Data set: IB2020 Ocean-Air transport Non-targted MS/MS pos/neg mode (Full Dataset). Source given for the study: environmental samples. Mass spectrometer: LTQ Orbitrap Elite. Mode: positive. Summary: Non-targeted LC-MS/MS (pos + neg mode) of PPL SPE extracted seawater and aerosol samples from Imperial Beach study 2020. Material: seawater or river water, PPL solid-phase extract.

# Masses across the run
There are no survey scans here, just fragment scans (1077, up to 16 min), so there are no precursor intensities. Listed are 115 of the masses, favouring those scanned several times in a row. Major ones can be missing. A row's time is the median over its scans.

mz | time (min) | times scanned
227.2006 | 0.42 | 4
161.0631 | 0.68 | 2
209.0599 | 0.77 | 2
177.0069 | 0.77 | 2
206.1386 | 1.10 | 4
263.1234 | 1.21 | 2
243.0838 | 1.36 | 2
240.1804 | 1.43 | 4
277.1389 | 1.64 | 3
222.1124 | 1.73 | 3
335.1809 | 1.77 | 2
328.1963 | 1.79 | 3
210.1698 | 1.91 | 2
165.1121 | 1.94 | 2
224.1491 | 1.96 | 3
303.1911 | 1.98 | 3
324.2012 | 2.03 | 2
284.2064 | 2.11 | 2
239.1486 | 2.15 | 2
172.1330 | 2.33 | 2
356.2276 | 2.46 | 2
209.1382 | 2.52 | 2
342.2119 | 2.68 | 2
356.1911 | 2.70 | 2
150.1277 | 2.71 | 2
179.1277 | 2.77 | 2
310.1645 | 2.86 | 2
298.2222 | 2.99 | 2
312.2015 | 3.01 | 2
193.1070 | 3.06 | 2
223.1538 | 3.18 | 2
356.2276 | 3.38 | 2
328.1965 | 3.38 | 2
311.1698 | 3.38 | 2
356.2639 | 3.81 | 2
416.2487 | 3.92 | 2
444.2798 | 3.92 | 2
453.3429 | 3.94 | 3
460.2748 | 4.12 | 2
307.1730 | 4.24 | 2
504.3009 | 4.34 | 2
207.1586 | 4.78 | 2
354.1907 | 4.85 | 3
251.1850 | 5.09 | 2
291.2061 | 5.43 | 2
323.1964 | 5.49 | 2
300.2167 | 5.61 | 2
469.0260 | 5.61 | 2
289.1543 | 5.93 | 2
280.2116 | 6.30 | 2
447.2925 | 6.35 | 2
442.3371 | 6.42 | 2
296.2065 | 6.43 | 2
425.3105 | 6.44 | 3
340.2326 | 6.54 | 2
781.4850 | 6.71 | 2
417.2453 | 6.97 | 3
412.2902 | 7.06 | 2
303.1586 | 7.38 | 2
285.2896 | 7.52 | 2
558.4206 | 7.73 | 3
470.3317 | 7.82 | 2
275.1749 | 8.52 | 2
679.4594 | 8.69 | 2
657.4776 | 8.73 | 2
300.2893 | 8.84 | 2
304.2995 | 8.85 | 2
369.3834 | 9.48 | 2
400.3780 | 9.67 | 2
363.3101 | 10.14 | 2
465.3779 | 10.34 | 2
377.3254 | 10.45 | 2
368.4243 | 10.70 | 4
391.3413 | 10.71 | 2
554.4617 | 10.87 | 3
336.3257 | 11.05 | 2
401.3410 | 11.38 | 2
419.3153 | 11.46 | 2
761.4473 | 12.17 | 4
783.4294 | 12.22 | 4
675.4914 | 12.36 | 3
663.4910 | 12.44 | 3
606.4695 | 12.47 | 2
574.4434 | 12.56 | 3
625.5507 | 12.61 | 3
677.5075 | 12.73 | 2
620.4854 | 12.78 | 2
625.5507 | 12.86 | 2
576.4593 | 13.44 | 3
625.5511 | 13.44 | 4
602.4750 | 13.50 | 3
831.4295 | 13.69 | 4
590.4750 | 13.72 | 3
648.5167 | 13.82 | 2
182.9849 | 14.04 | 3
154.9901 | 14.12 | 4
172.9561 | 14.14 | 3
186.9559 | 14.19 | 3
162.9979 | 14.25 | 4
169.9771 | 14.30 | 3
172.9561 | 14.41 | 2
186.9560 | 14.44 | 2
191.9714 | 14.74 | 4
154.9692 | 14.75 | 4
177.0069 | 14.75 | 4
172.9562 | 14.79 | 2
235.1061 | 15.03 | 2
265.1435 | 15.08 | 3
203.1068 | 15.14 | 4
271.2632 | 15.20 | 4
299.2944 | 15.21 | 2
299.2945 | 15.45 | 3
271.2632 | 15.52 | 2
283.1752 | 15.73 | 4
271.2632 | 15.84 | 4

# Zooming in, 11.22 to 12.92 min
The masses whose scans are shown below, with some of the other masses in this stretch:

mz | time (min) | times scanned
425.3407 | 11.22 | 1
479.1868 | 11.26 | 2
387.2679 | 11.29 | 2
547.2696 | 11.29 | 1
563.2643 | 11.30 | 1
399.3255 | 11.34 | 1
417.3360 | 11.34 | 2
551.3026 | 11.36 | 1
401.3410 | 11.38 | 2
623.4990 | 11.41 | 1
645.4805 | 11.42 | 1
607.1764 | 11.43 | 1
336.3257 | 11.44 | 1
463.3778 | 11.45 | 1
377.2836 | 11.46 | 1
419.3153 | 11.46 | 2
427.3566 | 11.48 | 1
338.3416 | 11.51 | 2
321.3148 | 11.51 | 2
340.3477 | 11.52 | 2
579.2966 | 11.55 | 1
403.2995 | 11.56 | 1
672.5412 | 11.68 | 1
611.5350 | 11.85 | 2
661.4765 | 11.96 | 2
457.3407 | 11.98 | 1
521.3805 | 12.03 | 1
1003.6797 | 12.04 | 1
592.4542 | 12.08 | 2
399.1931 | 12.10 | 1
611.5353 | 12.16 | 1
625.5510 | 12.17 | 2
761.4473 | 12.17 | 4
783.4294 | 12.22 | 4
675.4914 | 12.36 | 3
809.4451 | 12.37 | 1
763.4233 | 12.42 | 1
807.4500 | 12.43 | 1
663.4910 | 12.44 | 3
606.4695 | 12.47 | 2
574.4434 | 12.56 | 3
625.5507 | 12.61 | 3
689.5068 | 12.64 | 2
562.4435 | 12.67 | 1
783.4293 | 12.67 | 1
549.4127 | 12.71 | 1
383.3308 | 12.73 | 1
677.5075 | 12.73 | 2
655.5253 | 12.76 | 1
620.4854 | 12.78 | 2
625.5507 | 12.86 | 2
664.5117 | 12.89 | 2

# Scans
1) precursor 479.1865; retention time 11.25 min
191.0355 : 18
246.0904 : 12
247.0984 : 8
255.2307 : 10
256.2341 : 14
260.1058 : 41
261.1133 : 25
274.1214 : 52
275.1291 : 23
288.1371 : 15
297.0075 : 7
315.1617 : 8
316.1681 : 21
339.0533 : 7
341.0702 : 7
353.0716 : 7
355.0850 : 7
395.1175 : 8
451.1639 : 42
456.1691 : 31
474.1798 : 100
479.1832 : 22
No annotation.

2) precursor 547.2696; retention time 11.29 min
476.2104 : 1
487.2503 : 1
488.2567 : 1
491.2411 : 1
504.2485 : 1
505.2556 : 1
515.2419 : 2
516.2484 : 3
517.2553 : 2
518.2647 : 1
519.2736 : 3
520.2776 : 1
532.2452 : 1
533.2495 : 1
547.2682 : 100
Ion formula probably C34H35N4O3+.
Possible structures for C34H34N4O3 [M+H]+ (probability):
  C=CC1=C(C)C2=NC1=CC1=NC(=CC3=C(C)C4=C(O)C5(OC)C(=O)CCC6C(=C5C4=N3)NC(=C2)C6C)C(CC)=C1C 45%
  something else 55%
Assigned peaks:
  476.2104: C34H26N3+
  491.2411: C31H31N4O2+
  504.2485: C32H32N4O2+•
  515.2419: C33H31N4O2+
  516.2484: C33H32N4O2+•
  518.2647: C33H34N4O2+•
  519.2736: C33H35N4O2+
  532.2452: C33H32N4O3+•
  547.2682: C34H35N4O3+ precursor

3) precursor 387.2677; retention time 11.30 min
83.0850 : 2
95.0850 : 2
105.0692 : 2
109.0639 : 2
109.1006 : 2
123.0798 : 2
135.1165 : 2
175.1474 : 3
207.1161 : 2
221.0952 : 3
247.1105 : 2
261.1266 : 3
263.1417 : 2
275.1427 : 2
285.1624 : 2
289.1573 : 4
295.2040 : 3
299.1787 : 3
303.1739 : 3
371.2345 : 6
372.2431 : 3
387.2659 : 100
Ranked ion formulas (unconfirmed): C28H35O+ 0.89. If C28H35O+: assigned ions: 371.2345 C27H31O+, 303.1739 C22H23O+, 299.1787 C23H23+, 295.2040 C21H27O+, 289.1573 C21H21O+, 285.1624 C22H21+, 275.1427 C20H19O+, 263.1417 C19H19O+, 261.1266 C19H17O+, 247.1105 C18H15O+, 221.0952 C16H13O+, 207.1161 C16H15+, 175.1474 C13H19+, 135.1165 C10H15+, 123.0798 C8H11O+, 109.1006 C8H13+, 109.0639 C7H9O+, 105.0692 C8H9+, 95.0850 C7H11+, 83.0850 C6H11+.

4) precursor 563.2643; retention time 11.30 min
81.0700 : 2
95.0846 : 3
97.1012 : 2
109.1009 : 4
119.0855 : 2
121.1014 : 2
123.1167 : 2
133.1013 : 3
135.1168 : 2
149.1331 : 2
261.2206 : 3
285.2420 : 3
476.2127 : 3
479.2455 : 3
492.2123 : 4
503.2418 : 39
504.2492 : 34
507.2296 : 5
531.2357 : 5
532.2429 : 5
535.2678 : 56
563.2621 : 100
Precursor loses CO to 535.2678, C2H4O2 to 503.2418. Small ions: 109.1009 C8H13+, 95.0846 C7H11+.

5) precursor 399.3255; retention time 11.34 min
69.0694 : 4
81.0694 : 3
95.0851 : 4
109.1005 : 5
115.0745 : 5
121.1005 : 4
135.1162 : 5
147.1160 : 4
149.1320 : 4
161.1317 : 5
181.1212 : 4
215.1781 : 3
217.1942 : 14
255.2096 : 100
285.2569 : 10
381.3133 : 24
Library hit: Tigogenin; C27H44O3; [M+H-H2O]+; CC1CCC2(OC1)OC1CC3C4CCC5CC(O)CCC5(C)C4CCC3(C)C1C2C. A positional isomer or stereoisomer could give the same spectrum.
Assigned peaks:
  69.0694: C5H9+
  81.0694: C6H9+
  95.0851: C7H11+
  109.1005: C8H13+
  115.0745: C6H11O2+
  121.1005: C9H13+
  135.1162: C10H15+
  147.1160: C11H15+
  149.1320: C11H17+
  161.1317: C12H17+
  181.1212: C11H17O2+
  215.1781: C16H23+
  217.1942: C16H25+
  255.2096: C19H27+
  285.2569: C21H33+
  381.3133: C27H41O+

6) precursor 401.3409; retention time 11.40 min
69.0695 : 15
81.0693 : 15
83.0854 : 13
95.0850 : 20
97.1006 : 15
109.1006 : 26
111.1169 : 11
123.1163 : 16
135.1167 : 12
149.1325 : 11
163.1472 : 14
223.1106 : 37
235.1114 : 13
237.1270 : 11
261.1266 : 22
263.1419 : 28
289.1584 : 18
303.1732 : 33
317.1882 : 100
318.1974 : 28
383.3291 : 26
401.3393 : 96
The ion is C27H45O2+. This scan alone may not settle the call.

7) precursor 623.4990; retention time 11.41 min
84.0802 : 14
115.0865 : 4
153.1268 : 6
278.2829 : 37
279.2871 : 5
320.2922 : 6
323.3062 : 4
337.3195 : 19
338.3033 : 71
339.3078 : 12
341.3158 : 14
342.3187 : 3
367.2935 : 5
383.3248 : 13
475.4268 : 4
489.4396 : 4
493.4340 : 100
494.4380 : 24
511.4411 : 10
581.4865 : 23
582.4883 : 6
Ion formula probably C36H67N2O6+.
Assigned peaks:
  84.0802: C5H10N+
  115.0865: C5H11N2O+
  153.1268: C10H17O+
  278.2829: C19H36N+
  337.3195: C21H41N2O+
  338.3033: C21H40NO2+
  367.2935: C21H39N2O3+
  383.3248: C22H43N2O3+
  489.4396: C31H57N2O2+
  493.4340: C30H57N2O3+
  581.4865: C34H65N2O5+

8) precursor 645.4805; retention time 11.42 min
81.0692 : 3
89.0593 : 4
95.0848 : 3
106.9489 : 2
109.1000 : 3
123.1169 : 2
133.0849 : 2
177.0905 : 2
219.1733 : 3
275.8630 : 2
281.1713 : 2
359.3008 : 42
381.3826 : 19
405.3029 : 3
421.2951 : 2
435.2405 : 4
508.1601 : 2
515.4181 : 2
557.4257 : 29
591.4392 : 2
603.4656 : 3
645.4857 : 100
Small ions: 133.0849 C6H13O3+, 95.0848 C7H11+, 89.0593 C4H9O2+, 81.0692 C6H9+.

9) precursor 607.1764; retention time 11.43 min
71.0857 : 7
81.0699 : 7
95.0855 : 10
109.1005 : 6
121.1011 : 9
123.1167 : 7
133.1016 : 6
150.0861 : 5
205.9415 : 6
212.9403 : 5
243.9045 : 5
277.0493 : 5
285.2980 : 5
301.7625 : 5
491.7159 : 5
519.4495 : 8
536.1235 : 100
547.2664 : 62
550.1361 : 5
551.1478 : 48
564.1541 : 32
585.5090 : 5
Small ions: 123.1167 C9H15+, 121.1011 C9H13+, 109.1005 C8H13+, 95.0855 C7H11+, 81.0699 C6H9+.

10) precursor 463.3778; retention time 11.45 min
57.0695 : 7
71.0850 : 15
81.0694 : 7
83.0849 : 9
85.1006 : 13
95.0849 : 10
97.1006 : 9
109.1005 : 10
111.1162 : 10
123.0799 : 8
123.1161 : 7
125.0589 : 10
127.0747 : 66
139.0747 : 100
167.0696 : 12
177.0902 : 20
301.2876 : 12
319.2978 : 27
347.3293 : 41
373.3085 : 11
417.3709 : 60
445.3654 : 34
The ion is C29H51O4+.
Assigned peaks:
  57.0695: C4H9+
  71.0850: C5H11+
  81.0694: C6H9+
  83.0849: C6H11+
  85.1006: C6H13+
  95.0849: C7H11+
  97.1006: C7H13+
  109.1005: C8H13+
  111.1162: C8H15+
  123.0799: C8H11O+
  123.1161: C9H15+
  125.0589: C7H9O2+
  127.0747: C7H11O2+
  139.0747: C8H11O2+
  167.0696: C9H11O3+
  177.0902: C11H13O2+
  301.2876: C22H37+
  319.2978: C22H39O+
  347.3293: C24H43O+
  373.3085: C25H41O2+
  417.3709: C28H49O2+
  445.3654: C29H49O3+

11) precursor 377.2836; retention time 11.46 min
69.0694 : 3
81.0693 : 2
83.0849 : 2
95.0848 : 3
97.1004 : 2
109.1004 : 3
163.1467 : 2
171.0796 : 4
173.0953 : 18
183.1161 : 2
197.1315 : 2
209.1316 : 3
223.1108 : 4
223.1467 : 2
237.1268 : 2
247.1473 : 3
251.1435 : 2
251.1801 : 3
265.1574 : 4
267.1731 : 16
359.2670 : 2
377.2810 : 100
The ion is C27H37O+.
Assigned peaks:
  69.0694: C5H9+
  81.0693: C6H9+
  83.0849: C6H11+
  95.0848: C7H11+
  97.1004: C7H13+
  109.1004: C8H13+
  163.1467: C12H19+
  171.0796: C12H11O+
  173.0953: C12H13O+
  183.1161: C14H15+
  197.1315: C15H17+
  209.1316: C16H17+
  223.1108: C16H15O+
  223.1467: C17H19+
  237.1268: C17H17O+
  247.1473: C19H19+
  265.1574: C19H21O+
  267.1731: C19H23O+
  377.2810: C27H37O+ precursor

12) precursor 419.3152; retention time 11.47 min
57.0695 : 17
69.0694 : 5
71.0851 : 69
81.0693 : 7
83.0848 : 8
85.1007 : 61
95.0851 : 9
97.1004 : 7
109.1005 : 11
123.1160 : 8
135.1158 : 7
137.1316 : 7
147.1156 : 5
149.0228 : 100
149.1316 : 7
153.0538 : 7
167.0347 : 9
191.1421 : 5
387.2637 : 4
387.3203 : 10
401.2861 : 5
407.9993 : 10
Tentatively Diisononyl phthalate, CC(C)CCCCCCOC(=O)c1ccccc1C(=O)OCCCCCCC(C)C or a related isomer (C26H42O4, [M+H]+).
Assigned peaks:
  57.0695: C4H9+
  69.0694: C5H9+
  71.0851: C5H11+
  81.0693: C6H9+
  83.0848: C6H11+
  85.1007: C6H13+
  95.0851: C7H11+
  97.1004: C7H13+
  109.1005: C8H13+
  123.1160: C9H15+
  135.1158: C10H15+
  137.1316: C10H17+
  147.1156: C11H15+
  149.0228: C8H5O3+
  149.1316: C11H17+
  153.0538: C8H9O3+
  191.1421: C13H19O+

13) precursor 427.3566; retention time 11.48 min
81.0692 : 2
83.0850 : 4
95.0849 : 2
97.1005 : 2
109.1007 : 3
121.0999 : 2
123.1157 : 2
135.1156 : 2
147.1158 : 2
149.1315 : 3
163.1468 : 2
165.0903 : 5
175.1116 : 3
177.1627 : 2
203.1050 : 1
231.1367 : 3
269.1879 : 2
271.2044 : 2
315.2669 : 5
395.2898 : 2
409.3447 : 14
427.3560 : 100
The ion is C29H47O2+.
Assigned peaks:
  81.0692: C6H9+
  83.0850: C6H11+
  95.0849: C7H11+
  97.1005: C7H13+
  109.1007: C8H13+
  121.0999: C9H13+
  123.1157: C9H15+
  135.1156: C10H15+
  147.1158: C11H15+
  149.1315: C11H17+
  163.1468: C12H19+
  165.0903: C10H13O2+
  175.1116: C12H15O+
  177.1627: C13H21+
  203.1050: C13H15O2+
  231.1367: C15H19O2+
  269.1879: C19H25O+
  271.2044: C19H27O+
  315.2669: C22H35O+
  409.3447: C29H45O+
  427.3560: C29H47O2+ precursor

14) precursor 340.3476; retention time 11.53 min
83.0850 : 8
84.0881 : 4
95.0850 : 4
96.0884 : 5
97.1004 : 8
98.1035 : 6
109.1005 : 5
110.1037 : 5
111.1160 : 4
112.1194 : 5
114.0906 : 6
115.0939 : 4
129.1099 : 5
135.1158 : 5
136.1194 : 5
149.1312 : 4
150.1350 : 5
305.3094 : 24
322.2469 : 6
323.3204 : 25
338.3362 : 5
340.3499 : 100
Ion formula probably C22H44NO+. The selected precursor is its M+2 isotope peak.

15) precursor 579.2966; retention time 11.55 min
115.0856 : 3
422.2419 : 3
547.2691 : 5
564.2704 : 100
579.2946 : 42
Ion formula probably C35H39N4O4+.
Possible structures for C35H38N4O4 [M+H]+ (probability):
  CCC(O)=C1C2=NC(=C1C)C=C1NC(=C3CC(=O)C4=C(C)C(=CC5=NC(=C2)C(C)=C5CC)N=C34)C(CCC(=O)OC)C1C 9%
  CCC1=C(C)C2=NC1=CC1=C(C)C3=C(O)CC(=C4NC(=C(C)C5=NC(=C2)C(C(C)=O)=C5C)C(C)C4CCC(=O)OC)C3=N1 6%
  CCCC1=C(C)C2=CC3=NC(=CC4=NC(=C5CC(=O)C6=C(C)C(=CC1=N2)N=C56)C(CCC(=O)OC)C4C)C(C)=C3C(C)O 4%
  something else 81%
Assigned peaks:
  547.2691: C34H35N4O3+
  564.2704: C34H36N4O4+•
  579.2946: C35H39N4O4+ precursor

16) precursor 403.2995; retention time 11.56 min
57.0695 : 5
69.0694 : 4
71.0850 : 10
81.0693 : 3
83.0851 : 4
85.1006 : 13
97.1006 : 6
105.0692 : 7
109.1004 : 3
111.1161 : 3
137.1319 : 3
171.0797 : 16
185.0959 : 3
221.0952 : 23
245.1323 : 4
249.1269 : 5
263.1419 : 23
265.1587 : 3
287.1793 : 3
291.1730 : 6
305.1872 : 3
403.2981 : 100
Ranked ion formulas (unconfirmed): C29H39O+ 0.76. If C29H39O+: fragment formulas: 291.1730 C21H23O+, 263.1419 C19H19O+, 249.1269 C18H17O+, 245.1323 C19H17+, 221.0952 C16H13O+, 185.0959 C13H13O+, 171.0797 C12H11O+, 137.1319 C10H17+, 111.1161 C8H15+, 109.1004 C8H13+, 105.0692 C8H9+, 97.1006 C7H13+, 85.1006 C6H13+, 83.0851 C6H11+, 81.0693 C6H9+, 71.0850 C5H11+, 69.0694 C5H9+, 57.0695 C4H9+.

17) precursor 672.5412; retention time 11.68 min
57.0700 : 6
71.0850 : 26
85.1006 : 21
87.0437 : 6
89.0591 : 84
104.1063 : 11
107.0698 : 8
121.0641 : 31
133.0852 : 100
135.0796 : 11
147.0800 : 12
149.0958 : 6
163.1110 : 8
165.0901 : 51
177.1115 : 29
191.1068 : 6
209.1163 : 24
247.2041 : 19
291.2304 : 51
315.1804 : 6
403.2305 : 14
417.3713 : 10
Ion formula probably C38H74NO8+. The call may need more than this one scan.
Possible structures for C38H70O8 [M+NH4]+ (probability):
  CCCCCCCCCCCCCCCCCCc1ccc(OCCOCCOCCOCCOCCOCCOCCO)cc1 14%
  something else 86%
Assigned peaks:
  57.0700: C4H9+
  71.0850: C5H11+
  85.1006: C6H13+
  87.0437: C4H7O2+
  107.0698: C4H11O3+
  121.0641: C8H9O+
  135.0796: C9H11O+
  147.0800: C10H11O+
  149.0958: C10H13O+
  163.1110: C11H15O+
  165.0901: C10H13O2+
  209.1163: C12H17O3+
  247.2041: C17H27O+
  291.2304: C19H31O2+
  403.2305: C20H35O8+

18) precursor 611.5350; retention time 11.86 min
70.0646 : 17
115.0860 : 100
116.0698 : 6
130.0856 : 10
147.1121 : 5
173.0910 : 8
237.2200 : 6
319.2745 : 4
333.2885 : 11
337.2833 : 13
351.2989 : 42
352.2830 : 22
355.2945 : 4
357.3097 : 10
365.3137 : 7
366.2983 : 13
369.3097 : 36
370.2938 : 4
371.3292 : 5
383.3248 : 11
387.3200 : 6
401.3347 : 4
Tentatively 5-amino-2-(7-octadecanoyloxytridecanoylamino)pentanoic acid, CCCCCCCCCCCCCCCCCC(=O)OC(CCCCCC)CCCCCC(=O)NC(CCCN)C(=O)O or a related isomer (C36H70N2O5, [M+H]+).
Assigned peaks:
  70.0646: C4H8N+
  115.0860: C5H11N2O+
  116.0698: C5H10NO2+
  130.0856: C6H12NO2+
  147.1121: C6H15N2O2+
  173.0910: C7H13N2O3+
  237.2200: C16H29O+
  333.2885: C21H37N2O+
  337.2833: C20H37N2O2+
  351.2989: C21H39N2O2+
  352.2830: C21H38NO3+
  355.2945: C20H39N2O3+
  357.3097: C20H41N2O3+
  365.3137: C22H41N2O2+
  366.2983: C22H40NO3+
  369.3097: C21H41N2O3+
  383.3248: C22H43N2O3+
  387.3200: C21H43N2O4+

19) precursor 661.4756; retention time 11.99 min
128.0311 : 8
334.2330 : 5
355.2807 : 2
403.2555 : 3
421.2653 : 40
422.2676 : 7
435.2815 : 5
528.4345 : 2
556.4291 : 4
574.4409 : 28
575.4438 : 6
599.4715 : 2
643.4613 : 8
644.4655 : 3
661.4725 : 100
Tentatively CC(C)CCCCCCCC=CCCC(=O)OC(CCCCCCCCCCC(C)C)CC(=O)NCC(=O)NC(CO)C(=O)O or a related isomer (C36H66N2O7, [M+Na]+).
Assigned peaks:
  128.0311: C3H7NNaO3+
  334.2330: C18H33NNaO3+
  355.2807: C19H40NaO4+
  403.2555: C21H36N2NaO4+
  421.2653: C21H38N2NaO5+
  435.2815: C22H40N2NaO5+
  574.4409: C33H61NNaO5+
  599.4715: C35H64N2NaO4+
  643.4613: C36H64N2NaO6+
  661.4725: C36H66N2NaO7+ precursor

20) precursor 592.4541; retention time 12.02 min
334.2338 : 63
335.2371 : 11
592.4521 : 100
C33H63NNaO6+; most likely C33H63NO6 as [M+Na]+. No structure assigned.
Possible structures for C33H63NO6 [M+Na]+ (probability):
  CC(C)CCCCCCCCCCC(CC(=O)NCC(=O)O)OC(=O)CC(O)CCCCCCCCCC(C)C (in silico) 12%
  COC(=O)CNC(=O)CC(CCCCCCCCCC(C)C)OC(=O)CC(O)CCCCCCCCCC(C)C (in silico) 5%
  something else 83%
Assigned peaks:
  334.2338: C18H33NNaO3+
  592.4521: C33H63NNaO6+ precursor

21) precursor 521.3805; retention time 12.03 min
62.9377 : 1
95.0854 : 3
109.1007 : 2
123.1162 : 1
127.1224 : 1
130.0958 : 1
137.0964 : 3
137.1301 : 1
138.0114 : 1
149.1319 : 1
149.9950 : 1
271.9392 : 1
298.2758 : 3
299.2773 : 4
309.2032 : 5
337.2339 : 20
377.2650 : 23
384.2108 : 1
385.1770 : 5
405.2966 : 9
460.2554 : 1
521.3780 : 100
C29H54NaO6+; most likely C29H54O6 as [M+Na]+. No structure assigned.
Assigned peaks:
  95.0854: C7H11+
  109.1007: C8H13+
  123.1162: C9H15+
  137.0964: C9H13O+
  149.1319: C11H17+
  309.2032: C16H30NaO4+
  337.2339: C18H34NaO4+
  377.2650: C21H38NaO4+
  405.2966: C23H42NaO4+
  521.3780: C29H54NaO6+ precursor

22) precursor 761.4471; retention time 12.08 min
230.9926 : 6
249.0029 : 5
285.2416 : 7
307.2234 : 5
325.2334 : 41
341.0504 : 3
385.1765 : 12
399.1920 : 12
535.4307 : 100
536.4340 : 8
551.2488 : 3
Tentatively the lipid SQDG 28:0 (C37H70O12S, [M+Na]+).
Assigned peaks:
  230.9926: C6H8NaO6S+
  285.2416: C17H33O3+
  307.2234: C17H32NaO3+
  325.2334: C17H34NaO4+
  535.4307: C31H60NaO5+

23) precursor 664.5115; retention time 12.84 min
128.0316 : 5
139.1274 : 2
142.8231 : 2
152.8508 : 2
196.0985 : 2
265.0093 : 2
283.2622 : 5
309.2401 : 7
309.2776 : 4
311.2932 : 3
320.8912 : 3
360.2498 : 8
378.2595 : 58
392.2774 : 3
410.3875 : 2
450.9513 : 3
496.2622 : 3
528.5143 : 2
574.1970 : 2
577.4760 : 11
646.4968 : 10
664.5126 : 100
C37H71NNaO7+; most likely C37H71NO7 as [M+Na]+. No structure assigned. Likely class: Carboxylic acids and derivatives.
Possible structures for C37H71NO7 [M+Na]+ (probability):
  CC(C)CCCCCCCCCCCC(O)CC(=O)OC(CCCCCCCCCCCC(C)C)CC(=O)NC(CO)C(=O)O (in silico) 16%
  something else 84%
Assigned peaks:
  128.0316: C3H7NNaO3+
  283.2622: C18H35O2+
  309.2401: C19H33O3+
  309.2776: C20H37O2+
  311.2932: C20H39O2+
  360.2498: C20H35NNaO3+
  378.2595: C20H37NNaO4+
  664.5126: C37H71NNaO7+ precursor

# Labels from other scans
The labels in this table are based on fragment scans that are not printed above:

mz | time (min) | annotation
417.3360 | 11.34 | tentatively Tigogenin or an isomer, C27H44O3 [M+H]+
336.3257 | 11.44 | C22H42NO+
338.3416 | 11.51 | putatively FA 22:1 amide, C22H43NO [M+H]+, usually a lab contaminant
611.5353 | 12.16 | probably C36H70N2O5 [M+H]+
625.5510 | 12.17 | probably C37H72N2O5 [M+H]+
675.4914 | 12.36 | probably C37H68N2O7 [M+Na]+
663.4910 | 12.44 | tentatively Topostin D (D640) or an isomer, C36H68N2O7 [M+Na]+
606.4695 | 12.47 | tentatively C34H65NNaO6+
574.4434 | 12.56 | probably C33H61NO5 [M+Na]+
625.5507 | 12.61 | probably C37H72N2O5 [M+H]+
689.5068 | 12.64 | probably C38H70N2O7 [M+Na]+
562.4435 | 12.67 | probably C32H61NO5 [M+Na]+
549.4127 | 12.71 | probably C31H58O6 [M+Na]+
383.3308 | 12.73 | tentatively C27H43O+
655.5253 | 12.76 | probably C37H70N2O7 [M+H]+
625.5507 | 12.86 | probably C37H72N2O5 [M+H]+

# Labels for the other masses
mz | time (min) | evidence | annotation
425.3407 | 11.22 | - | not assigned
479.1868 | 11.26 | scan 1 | not assigned
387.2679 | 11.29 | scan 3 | not assigned
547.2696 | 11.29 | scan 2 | tentatively C34H35N4O3+
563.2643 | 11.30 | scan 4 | not assigned
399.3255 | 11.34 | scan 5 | putatively Tigogenin, C27H44O3 [M+H-H2O]+
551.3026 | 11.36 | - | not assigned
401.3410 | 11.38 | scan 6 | probably C27H45O2+
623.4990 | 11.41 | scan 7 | tentatively C36H67N2O6+
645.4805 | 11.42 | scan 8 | not assigned
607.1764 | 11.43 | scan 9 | not assigned
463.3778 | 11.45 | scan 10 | C29H51O4+
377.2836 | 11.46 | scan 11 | C27H37O+
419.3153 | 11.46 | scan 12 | tentatively Diisononyl phthalate or an isomer, C26H42O4 [M+H]+, usually a lab contaminant
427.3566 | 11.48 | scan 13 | C29H47O2+
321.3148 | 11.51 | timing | probably [M+H-NH3]+ of the molecule that gives 338.3416 (putatively FA 22:1 amide), usually a lab contaminant
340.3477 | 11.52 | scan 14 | perhaps an isotope peak of C22H44NO+
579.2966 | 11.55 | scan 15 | tentatively C35H39N4O4+
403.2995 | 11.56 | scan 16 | not assigned
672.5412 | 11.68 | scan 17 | tentatively C38H74NO8+
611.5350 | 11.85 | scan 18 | tentatively 5-amino-2-(7-octadecanoyloxytridecanoylamino)pentanoic acid or an isomer, C36H70N2O5 [M+H]+
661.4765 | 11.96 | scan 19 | tentatively CC(C)CCCCCCCC=CCCC(=O)OC(CCCCCCCCCCC(C)C)CC(=O)NCC(=O)NC(CO)C(=O)O or an isomer, C36H66N2O7 [M+Na]+
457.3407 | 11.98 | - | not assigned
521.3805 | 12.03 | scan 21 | probably C29H54O6 [M+Na]+
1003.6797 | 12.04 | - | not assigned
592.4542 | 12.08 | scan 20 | probably C33H63NO6 [M+Na]+
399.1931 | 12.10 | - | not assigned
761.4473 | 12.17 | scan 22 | tentatively SQDG 28:0, C37H70O12S [M+Na]+
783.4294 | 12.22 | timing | probably [M+2Na-H]+ of the molecule that gives 761.4473 (tentatively SQDG 28:0)
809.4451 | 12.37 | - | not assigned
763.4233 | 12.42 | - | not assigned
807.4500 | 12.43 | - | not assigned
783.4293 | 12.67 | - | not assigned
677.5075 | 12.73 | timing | probably [M+Na]+ of the molecule that gives 655.5253 (C37H70N2O7)
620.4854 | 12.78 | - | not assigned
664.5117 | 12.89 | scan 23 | probably C37H71NO7 [M+Na]+

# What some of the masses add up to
- At 11.51 min, 2 masses probably come from one molecule, putatively FA 22:1 amide (C22H43NO), usually a lab contaminant: 338.3416 [M+H]+ and 321.3148 [M+H-NH3]+.
- At 12.17 min, 2 masses probably come from one molecule, tentatively SQDG 28:0 (C37H70O12S): 761.4473 [M+Na]+ and 783.4294 [M+2Na-H]+.
- At 12.76 min, 2 masses probably come from one molecule, C37H70N2O7: 655.5253 [M+H]+ and 677.5075 [M+Na]+.